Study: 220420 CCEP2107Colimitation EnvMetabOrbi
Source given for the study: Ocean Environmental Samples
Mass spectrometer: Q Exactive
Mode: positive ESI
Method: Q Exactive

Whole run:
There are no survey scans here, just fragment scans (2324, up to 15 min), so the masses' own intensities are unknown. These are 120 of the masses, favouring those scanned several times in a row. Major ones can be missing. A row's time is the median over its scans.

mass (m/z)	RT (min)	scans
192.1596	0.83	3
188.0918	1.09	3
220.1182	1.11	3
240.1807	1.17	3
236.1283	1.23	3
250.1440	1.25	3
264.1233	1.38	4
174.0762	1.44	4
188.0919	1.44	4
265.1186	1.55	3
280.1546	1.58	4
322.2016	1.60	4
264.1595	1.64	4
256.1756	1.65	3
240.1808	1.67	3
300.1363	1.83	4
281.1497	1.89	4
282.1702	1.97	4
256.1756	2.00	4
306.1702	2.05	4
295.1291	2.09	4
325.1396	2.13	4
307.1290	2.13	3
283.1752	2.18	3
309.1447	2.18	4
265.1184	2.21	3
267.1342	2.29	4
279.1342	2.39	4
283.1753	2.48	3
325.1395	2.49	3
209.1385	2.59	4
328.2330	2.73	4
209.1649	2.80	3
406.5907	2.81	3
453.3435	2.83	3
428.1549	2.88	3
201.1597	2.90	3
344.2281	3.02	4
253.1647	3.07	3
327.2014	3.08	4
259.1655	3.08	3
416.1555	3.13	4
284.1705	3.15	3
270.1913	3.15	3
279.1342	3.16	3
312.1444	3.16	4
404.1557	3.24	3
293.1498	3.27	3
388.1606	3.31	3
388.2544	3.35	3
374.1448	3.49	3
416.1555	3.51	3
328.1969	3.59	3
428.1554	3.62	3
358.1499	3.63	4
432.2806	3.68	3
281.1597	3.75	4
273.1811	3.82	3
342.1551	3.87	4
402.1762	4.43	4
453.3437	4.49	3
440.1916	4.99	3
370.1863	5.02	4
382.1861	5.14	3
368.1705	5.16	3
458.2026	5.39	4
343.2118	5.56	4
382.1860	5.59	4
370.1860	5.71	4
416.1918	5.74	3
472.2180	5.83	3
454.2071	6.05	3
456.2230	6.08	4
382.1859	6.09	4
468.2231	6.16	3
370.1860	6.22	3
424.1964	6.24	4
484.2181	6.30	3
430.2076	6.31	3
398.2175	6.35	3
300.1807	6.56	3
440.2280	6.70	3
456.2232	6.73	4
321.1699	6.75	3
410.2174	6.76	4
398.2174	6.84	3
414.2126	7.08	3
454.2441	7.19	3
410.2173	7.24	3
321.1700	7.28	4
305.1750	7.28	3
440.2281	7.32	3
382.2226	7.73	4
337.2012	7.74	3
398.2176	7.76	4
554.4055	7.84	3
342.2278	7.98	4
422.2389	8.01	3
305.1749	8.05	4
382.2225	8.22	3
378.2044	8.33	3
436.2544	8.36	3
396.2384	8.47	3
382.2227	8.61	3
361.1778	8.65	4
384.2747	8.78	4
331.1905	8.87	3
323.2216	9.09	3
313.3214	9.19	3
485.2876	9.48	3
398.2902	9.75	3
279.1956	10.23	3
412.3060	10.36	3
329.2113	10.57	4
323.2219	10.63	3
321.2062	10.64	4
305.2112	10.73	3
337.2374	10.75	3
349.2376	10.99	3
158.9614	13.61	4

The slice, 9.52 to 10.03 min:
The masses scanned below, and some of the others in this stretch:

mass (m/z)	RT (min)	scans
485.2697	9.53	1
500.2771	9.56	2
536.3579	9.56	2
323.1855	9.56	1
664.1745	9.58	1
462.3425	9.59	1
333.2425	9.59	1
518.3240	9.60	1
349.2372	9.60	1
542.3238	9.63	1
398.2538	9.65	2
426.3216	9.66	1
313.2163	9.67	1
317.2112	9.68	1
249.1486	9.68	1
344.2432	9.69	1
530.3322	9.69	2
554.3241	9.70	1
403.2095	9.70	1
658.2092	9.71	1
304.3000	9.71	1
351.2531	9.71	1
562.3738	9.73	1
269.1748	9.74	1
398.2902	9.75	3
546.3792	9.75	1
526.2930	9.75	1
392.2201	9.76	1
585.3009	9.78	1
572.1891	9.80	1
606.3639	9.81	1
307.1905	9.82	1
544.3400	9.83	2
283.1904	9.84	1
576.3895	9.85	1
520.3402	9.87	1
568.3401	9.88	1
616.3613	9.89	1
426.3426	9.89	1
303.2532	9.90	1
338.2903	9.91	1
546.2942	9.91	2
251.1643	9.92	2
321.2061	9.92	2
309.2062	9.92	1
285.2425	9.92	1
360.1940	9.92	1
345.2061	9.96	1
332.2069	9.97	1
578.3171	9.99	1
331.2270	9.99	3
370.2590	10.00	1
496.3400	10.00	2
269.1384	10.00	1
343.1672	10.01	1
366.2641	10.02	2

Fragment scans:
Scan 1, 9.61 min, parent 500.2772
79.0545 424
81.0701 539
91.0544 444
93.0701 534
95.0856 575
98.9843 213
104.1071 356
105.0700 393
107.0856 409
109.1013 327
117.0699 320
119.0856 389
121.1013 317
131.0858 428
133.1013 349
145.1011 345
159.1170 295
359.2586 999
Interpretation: [M+H]+ of LPE 20:5, C25H42NO7P (rule-based lipid annotation).
Assigned peaks:
m/z 359.2586 C23H35O3+
m/z 159.1170 C12H15+
m/z 145.1011 C11H13+
m/z 131.0858 C10H11+
m/z 121.1013 C9H13+
m/z 119.0856 C9H11+
m/z 117.0699 C9H9+
m/z 109.1013 C8H13+
m/z 107.0856 C8H11+
m/z 105.0700 C8H9+
m/z 98.9843 H4O4P+
m/z 95.0856 C7H11+
m/z 93.0701 C7H9+
m/z 91.0544 C7H7+
m/z 81.0701 C6H9+
m/z 79.0545 C6H7+

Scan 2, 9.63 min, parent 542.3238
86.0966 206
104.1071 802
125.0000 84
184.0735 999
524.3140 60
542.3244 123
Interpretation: Level 3: LPC 20:5 | C28H48NO7P | [M+H]+.
Assigned peaks:
m/z 542.3244 C28H49NO7P+ (precursor)
m/z 524.3140 C28H47NO6P+
m/z 184.0735 C5H15NO4P+
m/z 125.0000 C2H6O4P+
m/z 104.1071 C5H14NO+
m/z 86.0966 C5H12N+

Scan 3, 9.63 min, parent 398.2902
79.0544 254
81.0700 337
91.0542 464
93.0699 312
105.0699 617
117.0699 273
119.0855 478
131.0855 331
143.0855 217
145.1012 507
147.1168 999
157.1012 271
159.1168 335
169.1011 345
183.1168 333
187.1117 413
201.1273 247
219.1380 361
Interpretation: C22H40NO5+; most likely C22H36O5 as [M+NH4]+. No structure assigned.
Assigned peaks:
m/z 201.1273 C14H17O+
m/z 187.1117 C13H15O+
m/z 183.1168 C14H15+
m/z 169.1011 C13H13+
m/z 159.1168 C12H15+
m/z 157.1012 C12H13+
m/z 147.1168 C11H15+
m/z 145.1012 C11H13+
m/z 143.0855 C11H11+
m/z 131.0855 C10H11+
m/z 119.0855 C9H11+
m/z 117.0699 C9H9+
m/z 105.0699 C8H9+
m/z 93.0699 C7H9+
m/z 91.0542 C7H7+
m/z 81.0700 C6H9+
m/z 79.0544 C6H7+

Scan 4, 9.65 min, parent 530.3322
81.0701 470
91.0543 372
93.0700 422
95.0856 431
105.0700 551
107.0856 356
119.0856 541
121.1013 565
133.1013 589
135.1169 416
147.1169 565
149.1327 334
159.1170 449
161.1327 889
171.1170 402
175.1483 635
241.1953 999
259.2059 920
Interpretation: The ion is C27H48NO9+.
Assigned peaks:
m/z 259.2059 C18H27O+
m/z 241.1953 C18H25+
m/z 175.1483 C13H19+
m/z 171.1170 C13H15+
m/z 161.1327 C12H17+
m/z 159.1170 C12H15+
m/z 149.1327 C11H17+
m/z 147.1169 C11H15+
m/z 135.1169 C10H15+
m/z 121.1013 C9H13+
m/z 119.0856 C9H11+
m/z 107.0856 C8H11+
m/z 105.0700 C8H9+
m/z 95.0856 C7H11+
m/z 93.0700 C7H9+
m/z 91.0543 C7H7+
m/z 81.0701 C6H9+

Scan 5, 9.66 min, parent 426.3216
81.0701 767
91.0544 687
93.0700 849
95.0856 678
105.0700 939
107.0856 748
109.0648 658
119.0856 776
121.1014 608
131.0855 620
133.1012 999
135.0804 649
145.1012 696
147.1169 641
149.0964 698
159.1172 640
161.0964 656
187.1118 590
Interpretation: The ion is C24H44NO5+.
Assigned peaks:
m/z 187.1118 C13H15O+
m/z 161.0964 C11H13O+
m/z 159.1172 C12H15+
m/z 149.0964 C10H13O+
m/z 147.1169 C11H15+
m/z 145.1012 C11H13+
m/z 135.0804 C9H11O+
m/z 131.0855 C10H11+
m/z 121.1014 C9H13+
m/z 119.0856 C9H11+
m/z 109.0648 C7H9O+
m/z 107.0856 C8H11+
m/z 105.0700 C8H9+
m/z 95.0856 C7H11+
m/z 93.0700 C7H9+
m/z 91.0544 C7H7+
m/z 81.0701 C6H9+

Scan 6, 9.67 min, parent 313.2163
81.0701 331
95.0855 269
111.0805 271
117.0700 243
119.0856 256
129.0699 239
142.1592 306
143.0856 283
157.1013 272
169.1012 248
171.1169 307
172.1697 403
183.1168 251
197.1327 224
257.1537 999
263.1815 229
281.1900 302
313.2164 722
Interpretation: The ion is C21H29O2+.
Assigned peaks:
m/z 313.2164 C21H29O2+ (precursor)
m/z 281.1900 C20H25O+
m/z 257.1537 C17H21O2+
m/z 197.1327 C15H17+
m/z 183.1168 C14H15+
m/z 171.1169 C13H15+
m/z 169.1012 C13H13+
m/z 157.1013 C12H13+
m/z 143.0856 C11H11+
m/z 129.0699 C10H9+
m/z 119.0856 C9H11+
m/z 117.0700 C9H9+
m/z 111.0805 C7H11O+
m/z 95.0855 C7H11+
m/z 81.0701 C6H9+

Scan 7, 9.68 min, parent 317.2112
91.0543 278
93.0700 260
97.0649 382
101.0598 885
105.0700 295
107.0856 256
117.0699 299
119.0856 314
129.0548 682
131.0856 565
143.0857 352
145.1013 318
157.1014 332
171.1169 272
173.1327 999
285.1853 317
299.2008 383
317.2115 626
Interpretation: Level 3: related to the [M+H]+ ion of norethindrone, C#CC1(O)CCC2C3CC=C4CC(=O)CCC4C3CCC21C, with +H2O (+18.0106 Da). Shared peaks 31, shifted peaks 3. That gives C20H29O3+. Treat the relationship as a lead only.
Assigned peaks:
m/z 317.2115 C20H29O3+ (precursor)
m/z 173.1327 C13H17+
m/z 171.1169 C13H15+
m/z 157.1014 C12H13+
m/z 145.1013 C11H13+
m/z 143.0857 C11H11+
m/z 131.0856 C10H11+
m/z 119.0856 C9H11+
m/z 117.0699 C9H9+
m/z 107.0856 C8H11+
m/z 105.0700 C8H9+
m/z 101.0598 C5H9O2+
m/z 97.0649 C6H9O+
m/z 93.0700 C7H9+
m/z 91.0543 C7H7+

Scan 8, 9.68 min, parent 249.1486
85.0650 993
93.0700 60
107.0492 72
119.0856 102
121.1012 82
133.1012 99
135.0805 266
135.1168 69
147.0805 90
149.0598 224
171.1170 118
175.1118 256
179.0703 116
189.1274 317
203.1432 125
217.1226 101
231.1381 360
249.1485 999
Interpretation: The ion is C15H21O3+.
Assigned peaks:
m/z 249.1485 C15H21O3+ (precursor)
m/z 231.1381 C15H19O2+
m/z 217.1226 C14H17O2+
m/z 203.1432 C14H19O+
m/z 189.1274 C13H17O+
m/z 179.0703 C10H11O3+
m/z 175.1118 C12H15O+
m/z 171.1170 C13H15+
m/z 149.0598 C9H9O2+
m/z 147.0805 C10H11O+
m/z 135.1168 C10H15+
m/z 135.0805 C9H11O+
m/z 121.1012 C9H13+
m/z 119.0856 C9H11+
m/z 107.0492 C7H7O+
m/z 93.0700 C7H9+
m/z 85.0650 C5H9O+

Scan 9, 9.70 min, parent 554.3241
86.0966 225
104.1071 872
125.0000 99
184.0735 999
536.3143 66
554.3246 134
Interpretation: Fragments are those of a lysophosphatidylcholine. Mass fits LPC 21:6, C29H48NO7P, as [M+H]+.
Assigned peaks:
m/z 554.3246 C29H49NO7P+ (precursor)
m/z 536.3143 C29H47NO6P+
m/z 184.0735 C5H15NO4P+
m/z 125.0000 C2H6O4P+
m/z 104.1071 C5H14NO+
m/z 86.0966 C5H12N+

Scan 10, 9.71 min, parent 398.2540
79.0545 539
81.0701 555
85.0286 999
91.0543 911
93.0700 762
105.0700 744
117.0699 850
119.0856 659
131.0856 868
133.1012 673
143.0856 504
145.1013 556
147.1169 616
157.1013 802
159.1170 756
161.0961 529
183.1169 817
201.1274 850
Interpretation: The ion is C21H36NO6+.
Assigned peaks:
m/z 201.1274 C14H17O+
m/z 183.1169 C14H15+
m/z 161.0961 C11H13O+
m/z 159.1170 C12H15+
m/z 157.1013 C12H13+
m/z 147.1169 C11H15+
m/z 145.1013 C11H13+
m/z 143.0856 C11H11+
m/z 131.0856 C10H11+
m/z 119.0856 C9H11+
m/z 117.0699 C9H9+
m/z 105.0700 C8H9+
m/z 93.0700 C7H9+
m/z 91.0543 C7H7+
m/z 85.0286 C4H5O2+
m/z 81.0701 C6H9+
m/z 79.0545 C6H7+

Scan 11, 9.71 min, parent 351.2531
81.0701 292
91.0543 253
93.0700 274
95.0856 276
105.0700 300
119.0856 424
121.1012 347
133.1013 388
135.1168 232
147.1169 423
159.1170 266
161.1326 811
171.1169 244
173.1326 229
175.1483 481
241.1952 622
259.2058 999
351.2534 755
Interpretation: The ion is C21H35O4+.
Assigned peaks:
m/z 351.2534 C21H35O4+ (precursor)
m/z 259.2058 C18H27O+
m/z 241.1952 C18H25+
m/z 175.1483 C13H19+
m/z 173.1326 C13H17+
m/z 171.1169 C13H15+
m/z 161.1326 C12H17+
m/z 159.1170 C12H15+
m/z 147.1169 C11H15+
m/z 135.1168 C10H15+
m/z 121.1012 C9H13+
m/z 119.0856 C9H11+
m/z 105.0700 C8H9+
m/z 95.0856 C7H11+
m/z 93.0700 C7H9+
m/z 91.0543 C7H7+
m/z 81.0701 C6H9+

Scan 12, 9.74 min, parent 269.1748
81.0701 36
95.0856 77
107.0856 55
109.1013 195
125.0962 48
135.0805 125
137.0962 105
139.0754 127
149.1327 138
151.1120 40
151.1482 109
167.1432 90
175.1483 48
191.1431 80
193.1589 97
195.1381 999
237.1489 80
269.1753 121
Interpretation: C15H25O4+; most likely C15H24O4 as [M+H]+. No structure assigned.
Assigned peaks:
m/z 269.1753 C15H25O4+ (precursor)
m/z 237.1489 C14H21O3+
m/z 195.1381 C12H19O2+
m/z 193.1589 C13H21O+
m/z 191.1431 C13H19O+
m/z 175.1483 C13H19+
m/z 167.1432 C11H19O+
m/z 151.1482 C11H19+
m/z 149.1327 C11H17+
m/z 139.0754 C8H11O2+
m/z 137.0962 C9H13O+
m/z 135.0805 C9H11O+
m/z 125.0962 C8H13O+
m/z 109.1013 C8H13+
m/z 107.0856 C8H11+
m/z 95.0856 C7H11+

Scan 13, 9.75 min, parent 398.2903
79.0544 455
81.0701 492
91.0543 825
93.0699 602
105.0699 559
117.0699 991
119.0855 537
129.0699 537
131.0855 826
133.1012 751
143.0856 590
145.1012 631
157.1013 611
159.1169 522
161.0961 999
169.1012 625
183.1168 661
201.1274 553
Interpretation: The ion is C22H40NO5+.
Assigned peaks:
m/z 201.1274 C14H17O+
m/z 183.1168 C14H15+
m/z 169.1012 C13H13+
m/z 161.0961 C11H13O+
m/z 159.1169 C12H15+
m/z 157.1013 C12H13+
m/z 145.1012 C11H13+
m/z 143.0856 C11H11+
m/z 131.0855 C10H11+
m/z 129.0699 C10H9+
m/z 119.0855 C9H11+
m/z 117.0699 C9H9+
m/z 105.0699 C8H9+
m/z 93.0699 C7H9+
m/z 91.0543 C7H7+
m/z 81.0701 C6H9+
m/z 79.0544 C6H7+

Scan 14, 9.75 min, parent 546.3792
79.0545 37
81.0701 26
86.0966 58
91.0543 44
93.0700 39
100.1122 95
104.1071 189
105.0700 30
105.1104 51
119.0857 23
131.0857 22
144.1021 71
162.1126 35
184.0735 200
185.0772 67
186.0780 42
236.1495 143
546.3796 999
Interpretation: Fragments are those of a lyso-DGTS or lyso-DGTA betaine lipid. Mass fits LDGTS 22:6, C32H51NO6, as [M+H]+.
Assigned peaks:
m/z 546.3796 C32H52NO6+ (precursor)
m/z 236.1495 C10H22NO5+
m/z 162.1126 C7H16NO3+
m/z 144.1021 C7H14NO2+
m/z 131.0857 C10H11+
m/z 119.0857 C9H11+
m/z 105.0700 C8H9+
m/z 100.1122 C6H14N+
m/z 93.0700 C7H9+
m/z 91.0543 C7H7+
m/z 81.0701 C6H9+
m/z 79.0545 C6H7+

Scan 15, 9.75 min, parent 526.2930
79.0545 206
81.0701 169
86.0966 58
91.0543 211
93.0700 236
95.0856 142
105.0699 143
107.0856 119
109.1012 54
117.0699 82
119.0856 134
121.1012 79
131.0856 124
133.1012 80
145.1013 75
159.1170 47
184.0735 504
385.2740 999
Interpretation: The ion is C27H45NO7P+.
Assigned peaks:
m/z 385.2740 C25H37O3+
m/z 184.0735 C5H15NO4P+
m/z 159.1170 C12H15+
m/z 145.1013 C11H13+
m/z 131.0856 C10H11+
m/z 121.1012 C9H13+
m/z 119.0856 C9H11+
m/z 117.0699 C9H9+
m/z 109.1012 C8H13+
m/z 107.0856 C8H11+
m/z 105.0699 C8H9+
m/z 95.0856 C7H11+
m/z 93.0700 C7H9+
m/z 91.0543 C7H7+
m/z 86.0966 C5H12N+
m/z 81.0701 C6H9+
m/z 79.0545 C6H7+

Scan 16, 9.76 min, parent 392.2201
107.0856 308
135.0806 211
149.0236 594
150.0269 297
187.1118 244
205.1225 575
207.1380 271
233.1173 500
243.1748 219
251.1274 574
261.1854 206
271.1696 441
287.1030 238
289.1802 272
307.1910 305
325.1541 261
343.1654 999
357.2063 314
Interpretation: The ion is C19H35ClNO5+.
Assigned peaks:
m/z 357.2063 C19H32ClNO3+•
m/z 261.1854 C17H25O2+
m/z 243.1748 C17H23O+
m/z 207.1380 C13H19O2+
m/z 205.1225 C13H17O2+
m/z 187.1118 C13H15O+
m/z 149.0236 C8H5O3+
m/z 135.0806 C9H11O+
m/z 107.0856 C8H11+

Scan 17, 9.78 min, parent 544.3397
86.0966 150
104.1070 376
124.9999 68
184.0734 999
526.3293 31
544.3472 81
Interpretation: Lipid: LPC 20:4 (C28H50NO7P, [M+H]+).
Assigned peaks:
m/z 184.0734 C5H15NO4P+
m/z 124.9999 C2H6O4P+
m/z 104.1070 C5H14NO+
m/z 86.0966 C5H12N+

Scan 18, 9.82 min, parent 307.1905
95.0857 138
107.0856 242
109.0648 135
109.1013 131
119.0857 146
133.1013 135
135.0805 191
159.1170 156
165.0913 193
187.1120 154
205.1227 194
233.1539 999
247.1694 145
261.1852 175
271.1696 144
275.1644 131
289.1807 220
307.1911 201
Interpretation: The ion is C18H27O4+.
Assigned peaks:
m/z 307.1911 C18H27O4+ (precursor)
m/z 289.1807 C18H25O3+
m/z 275.1644 C17H23O3+
m/z 271.1696 C18H23O2+
m/z 261.1852 C17H25O2+
m/z 247.1694 C16H23O2+
m/z 233.1539 C15H21O2+
m/z 205.1227 C13H17O2+
m/z 187.1120 C13H15O+
m/z 165.0913 C10H13O2+
m/z 159.1170 C12H15+
m/z 135.0805 C9H11O+
m/z 119.0857 C9H11+
m/z 109.1013 C8H13+
m/z 109.0648 C7H9O+
m/z 107.0856 C8H11+
m/z 95.0857 C7H11+

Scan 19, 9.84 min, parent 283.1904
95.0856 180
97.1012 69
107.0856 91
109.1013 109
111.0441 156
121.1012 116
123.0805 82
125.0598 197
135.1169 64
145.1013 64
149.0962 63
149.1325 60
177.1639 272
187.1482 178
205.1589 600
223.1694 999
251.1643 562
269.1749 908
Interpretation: C16H27O4+; most likely C16H26O4 as [M+H]+. No structure assigned.
Assigned peaks:
m/z 269.1749 C15H25O4+
m/z 251.1643 C15H23O3+
m/z 223.1694 C14H23O2+
m/z 205.1589 C14H21O+
m/z 187.1482 C14H19+
m/z 177.1639 C13H21+
m/z 149.1325 C11H17+
m/z 149.0962 C10H13O+
m/z 145.1013 C11H13+
m/z 135.1169 C10H15+
m/z 125.0598 C7H9O2+
m/z 123.0805 C8H11O+
m/z 121.1012 C9H13+
m/z 111.0441 C6H7O2+
m/z 109.1013 C8H13+
m/z 107.0856 C8H11+
m/z 97.1012 C7H13+
m/z 95.0856 C7H11+

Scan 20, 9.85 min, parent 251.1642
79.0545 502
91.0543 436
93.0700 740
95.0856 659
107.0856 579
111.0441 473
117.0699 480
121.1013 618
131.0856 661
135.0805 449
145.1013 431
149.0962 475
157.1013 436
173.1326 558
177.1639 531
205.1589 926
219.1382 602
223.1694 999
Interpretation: The ion is C15H23O3+.
Assigned peaks:
m/z 223.1694 C14H23O2+
m/z 219.1382 C14H19O2+
m/z 205.1589 C14H21O+
m/z 177.1639 C13H21+
m/z 173.1326 C13H17+
m/z 157.1013 C12H13+
m/z 149.0962 C10H13O+
m/z 145.1013 C11H13+
m/z 135.0805 C9H11O+
m/z 131.0856 C10H11+
m/z 121.1013 C9H13+
m/z 117.0699 C9H9+
m/z 111.0441 C6H7O2+
m/z 107.0856 C8H11+
m/z 95.0856 C7H11+
m/z 93.0700 C7H9+
m/z 91.0543 C7H7+
m/z 79.0545 C6H7+

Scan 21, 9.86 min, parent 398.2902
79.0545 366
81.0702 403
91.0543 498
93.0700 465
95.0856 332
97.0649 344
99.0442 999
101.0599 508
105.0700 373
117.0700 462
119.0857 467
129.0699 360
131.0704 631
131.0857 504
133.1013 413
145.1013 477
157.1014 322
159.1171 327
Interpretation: The ion is C22H40NO5+. Likely class: Fatty Acyls.
Assigned peaks:
m/z 159.1171 C12H15+
m/z 157.1014 C12H13+
m/z 145.1013 C11H13+
m/z 131.0857 C10H11+
m/z 131.0704 C6H11O3+
m/z 129.0699 C10H9+
m/z 119.0857 C9H11+
m/z 117.0700 C9H9+
m/z 105.0700 C8H9+
m/z 101.0599 C5H9O2+
m/z 99.0442 C5H7O2+
m/z 97.0649 C6H9O+
m/z 95.0856 C7H11+
m/z 93.0700 C7H9+
m/z 91.0543 C7H7+
m/z 81.0702 C6H9+
m/z 79.0545 C6H7+

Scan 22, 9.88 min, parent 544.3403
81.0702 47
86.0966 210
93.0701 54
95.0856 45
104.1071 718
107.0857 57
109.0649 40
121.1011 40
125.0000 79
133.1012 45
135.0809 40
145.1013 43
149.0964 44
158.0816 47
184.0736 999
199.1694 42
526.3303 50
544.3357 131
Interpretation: LPC 20:4, C28H50NO7P, [M+H]+; lysophosphatidylcholine by its class-specific fragments. Double-bond position and branching are not determined.
Assigned peaks:
m/z 544.3357 C28H51NO7P+ (precursor)
m/z 526.3303 C28H49NO6P+
m/z 199.1694 C12H23O2+
m/z 184.0736 C5H15NO4P+
m/z 158.0816 C7H12NO3+
m/z 149.0964 C10H13O+
m/z 145.1013 C11H13+
m/z 125.0000 C2H6O4P+
m/z 109.0649 C7H9O+
m/z 107.0857 C8H11+
m/z 104.1071 C5H14NO+
m/z 95.0856 C7H11+
m/z 93.0701 C7H9+
m/z 86.0966 C5H12N+
m/z 81.0702 C6H9+

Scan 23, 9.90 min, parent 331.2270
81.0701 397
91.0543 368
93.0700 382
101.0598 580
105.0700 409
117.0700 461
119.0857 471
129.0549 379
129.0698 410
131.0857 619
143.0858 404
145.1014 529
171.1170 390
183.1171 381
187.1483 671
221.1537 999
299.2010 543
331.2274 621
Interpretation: The ion is C21H31O3+.
Assigned peaks:
m/z 331.2274 C21H31O3+ (precursor)
m/z 299.2010 C20H27O2+
m/z 221.1537 C14H21O2+
m/z 187.1483 C14H19+
m/z 183.1171 C14H15+
m/z 171.1170 C13H15+
m/z 145.1014 C11H13+
m/z 143.0858 C11H11+
m/z 131.0857 C10H11+
m/z 129.0698 C10H9+
m/z 129.0549 C6H9O3+
m/z 119.0857 C9H11+
m/z 117.0700 C9H9+
m/z 105.0700 C8H9+
m/z 101.0598 C5H9O2+
m/z 93.0700 C7H9+
m/z 91.0543 C7H7+
m/z 81.0701 C6H9+

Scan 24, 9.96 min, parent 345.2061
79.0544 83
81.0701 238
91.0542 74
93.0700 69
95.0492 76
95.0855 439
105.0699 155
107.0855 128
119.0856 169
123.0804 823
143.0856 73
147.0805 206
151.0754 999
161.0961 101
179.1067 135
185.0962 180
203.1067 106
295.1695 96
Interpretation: The ion is C21H29O4+.
Assigned peaks:
m/z 295.1695 C20H23O2+
m/z 203.1067 C13H15O2+
m/z 185.0962 C13H13O+
m/z 179.1067 C11H15O2+
m/z 161.0961 C11H13O+
m/z 151.0754 C9H11O2+
m/z 147.0805 C10H11O+
m/z 143.0856 C11H11+
m/z 123.0804 C8H11O+
m/z 119.0856 C9H11+
m/z 107.0855 C8H11+
m/z 105.0699 C8H9+
m/z 95.0855 C7H11+
m/z 95.0492 C6H7O+
m/z 93.0700 C7H9+
m/z 91.0542 C7H7+
m/z 81.0701 C6H9+
m/z 79.0544 C6H7+

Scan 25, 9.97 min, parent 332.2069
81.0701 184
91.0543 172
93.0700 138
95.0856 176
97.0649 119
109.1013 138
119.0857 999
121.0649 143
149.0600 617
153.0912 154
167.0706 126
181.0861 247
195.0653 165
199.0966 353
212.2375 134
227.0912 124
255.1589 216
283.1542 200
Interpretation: Best ion formula, uncertain: C16H30NO6+.
Assigned peaks:
m/z 283.1542 C15H23O5+
m/z 255.1589 C14H23O4+
m/z 199.0966 C10H15O4+
m/z 181.0861 C10H13O3+
m/z 167.0706 C9H11O3+
m/z 153.0912 C9H13O2+
m/z 149.0600 C9H9O2+
m/z 121.0649 C8H9O+
m/z 119.0857 C9H11+
m/z 109.1013 C8H13+
m/z 97.0649 C6H9O+
m/z 95.0856 C7H11+
m/z 93.0700 C7H9+
m/z 91.0543 C7H7+
m/z 81.0701 C6H9+

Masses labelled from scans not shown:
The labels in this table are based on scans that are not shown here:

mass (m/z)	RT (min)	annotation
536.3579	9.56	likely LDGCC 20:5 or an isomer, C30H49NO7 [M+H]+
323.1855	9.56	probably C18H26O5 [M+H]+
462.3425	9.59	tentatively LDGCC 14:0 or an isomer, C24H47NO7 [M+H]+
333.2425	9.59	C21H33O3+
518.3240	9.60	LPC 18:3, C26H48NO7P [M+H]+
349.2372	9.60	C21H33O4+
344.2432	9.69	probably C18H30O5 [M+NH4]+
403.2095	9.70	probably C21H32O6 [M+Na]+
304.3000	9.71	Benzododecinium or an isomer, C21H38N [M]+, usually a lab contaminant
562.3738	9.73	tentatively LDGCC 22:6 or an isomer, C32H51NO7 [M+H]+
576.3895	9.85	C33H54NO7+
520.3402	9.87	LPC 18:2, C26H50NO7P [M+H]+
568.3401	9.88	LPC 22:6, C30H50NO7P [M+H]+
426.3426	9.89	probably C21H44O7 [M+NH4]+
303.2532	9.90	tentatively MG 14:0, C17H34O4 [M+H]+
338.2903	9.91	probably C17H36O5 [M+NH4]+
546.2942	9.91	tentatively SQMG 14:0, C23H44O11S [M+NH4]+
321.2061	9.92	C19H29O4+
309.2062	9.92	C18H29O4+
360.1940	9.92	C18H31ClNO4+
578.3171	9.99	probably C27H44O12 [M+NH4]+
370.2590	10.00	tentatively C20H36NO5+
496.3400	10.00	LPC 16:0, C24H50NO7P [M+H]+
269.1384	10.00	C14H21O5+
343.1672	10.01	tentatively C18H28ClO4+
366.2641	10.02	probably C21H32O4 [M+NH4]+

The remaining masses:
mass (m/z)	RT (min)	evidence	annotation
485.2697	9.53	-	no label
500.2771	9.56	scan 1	LPE 20:5, C25H42NO7P [M+H]+
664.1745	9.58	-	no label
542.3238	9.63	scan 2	LPC 20:5, C28H48NO7P [M+H]+
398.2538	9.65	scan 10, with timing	probably [M+NH4]+ of the molecule that gives 403.2095 (C21H32O6)
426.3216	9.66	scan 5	C24H44NO5+
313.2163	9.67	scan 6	C21H29O2+
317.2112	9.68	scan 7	C20H29O3+
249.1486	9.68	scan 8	C15H21O3+
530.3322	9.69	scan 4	C27H48NO9+
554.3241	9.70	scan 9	LPC 21:6, C29H48NO7P [M+H]+
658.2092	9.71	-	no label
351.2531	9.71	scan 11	C21H35O4+
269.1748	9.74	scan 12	probably C15H24O4 [M+H]+
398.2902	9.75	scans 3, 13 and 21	probably C22H36O5 [M+NH4]+
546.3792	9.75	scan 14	LDGTS 22:6, C32H51NO6 [M+H]+
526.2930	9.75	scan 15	C27H45NO7P+
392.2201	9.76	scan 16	C19H35ClNO5+
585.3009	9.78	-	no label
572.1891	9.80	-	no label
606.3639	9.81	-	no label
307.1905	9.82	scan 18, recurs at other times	C18H27O4+ (perhaps background, or a peak's tail)
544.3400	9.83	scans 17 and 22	LPC 20:4, C28H50NO7P [M+H]+
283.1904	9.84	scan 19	probably C16H26O4 [M+H]+
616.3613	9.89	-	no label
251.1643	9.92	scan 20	C15H23O3+
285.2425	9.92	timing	probably [M+H-H2O]+ of the molecule that gives 303.2532 (tentatively MG 14:0)
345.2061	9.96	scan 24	C21H29O4+
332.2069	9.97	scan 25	tentatively C16H30NO6+
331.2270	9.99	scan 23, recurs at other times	C21H31O3+ (perhaps background, or a peak's tail)

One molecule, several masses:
- At 9.70 min, 2 masses probably come from one molecule, C21H32O6: 403.2095 [M+Na]+ and 398.2538 [M+NH4]+.
- At 9.90 min, 2 masses probably come from one molecule, tentatively MG 14:0 (C17H34O4): 303.2532 [M+H]+ and 285.2425 [M+H-H2O]+.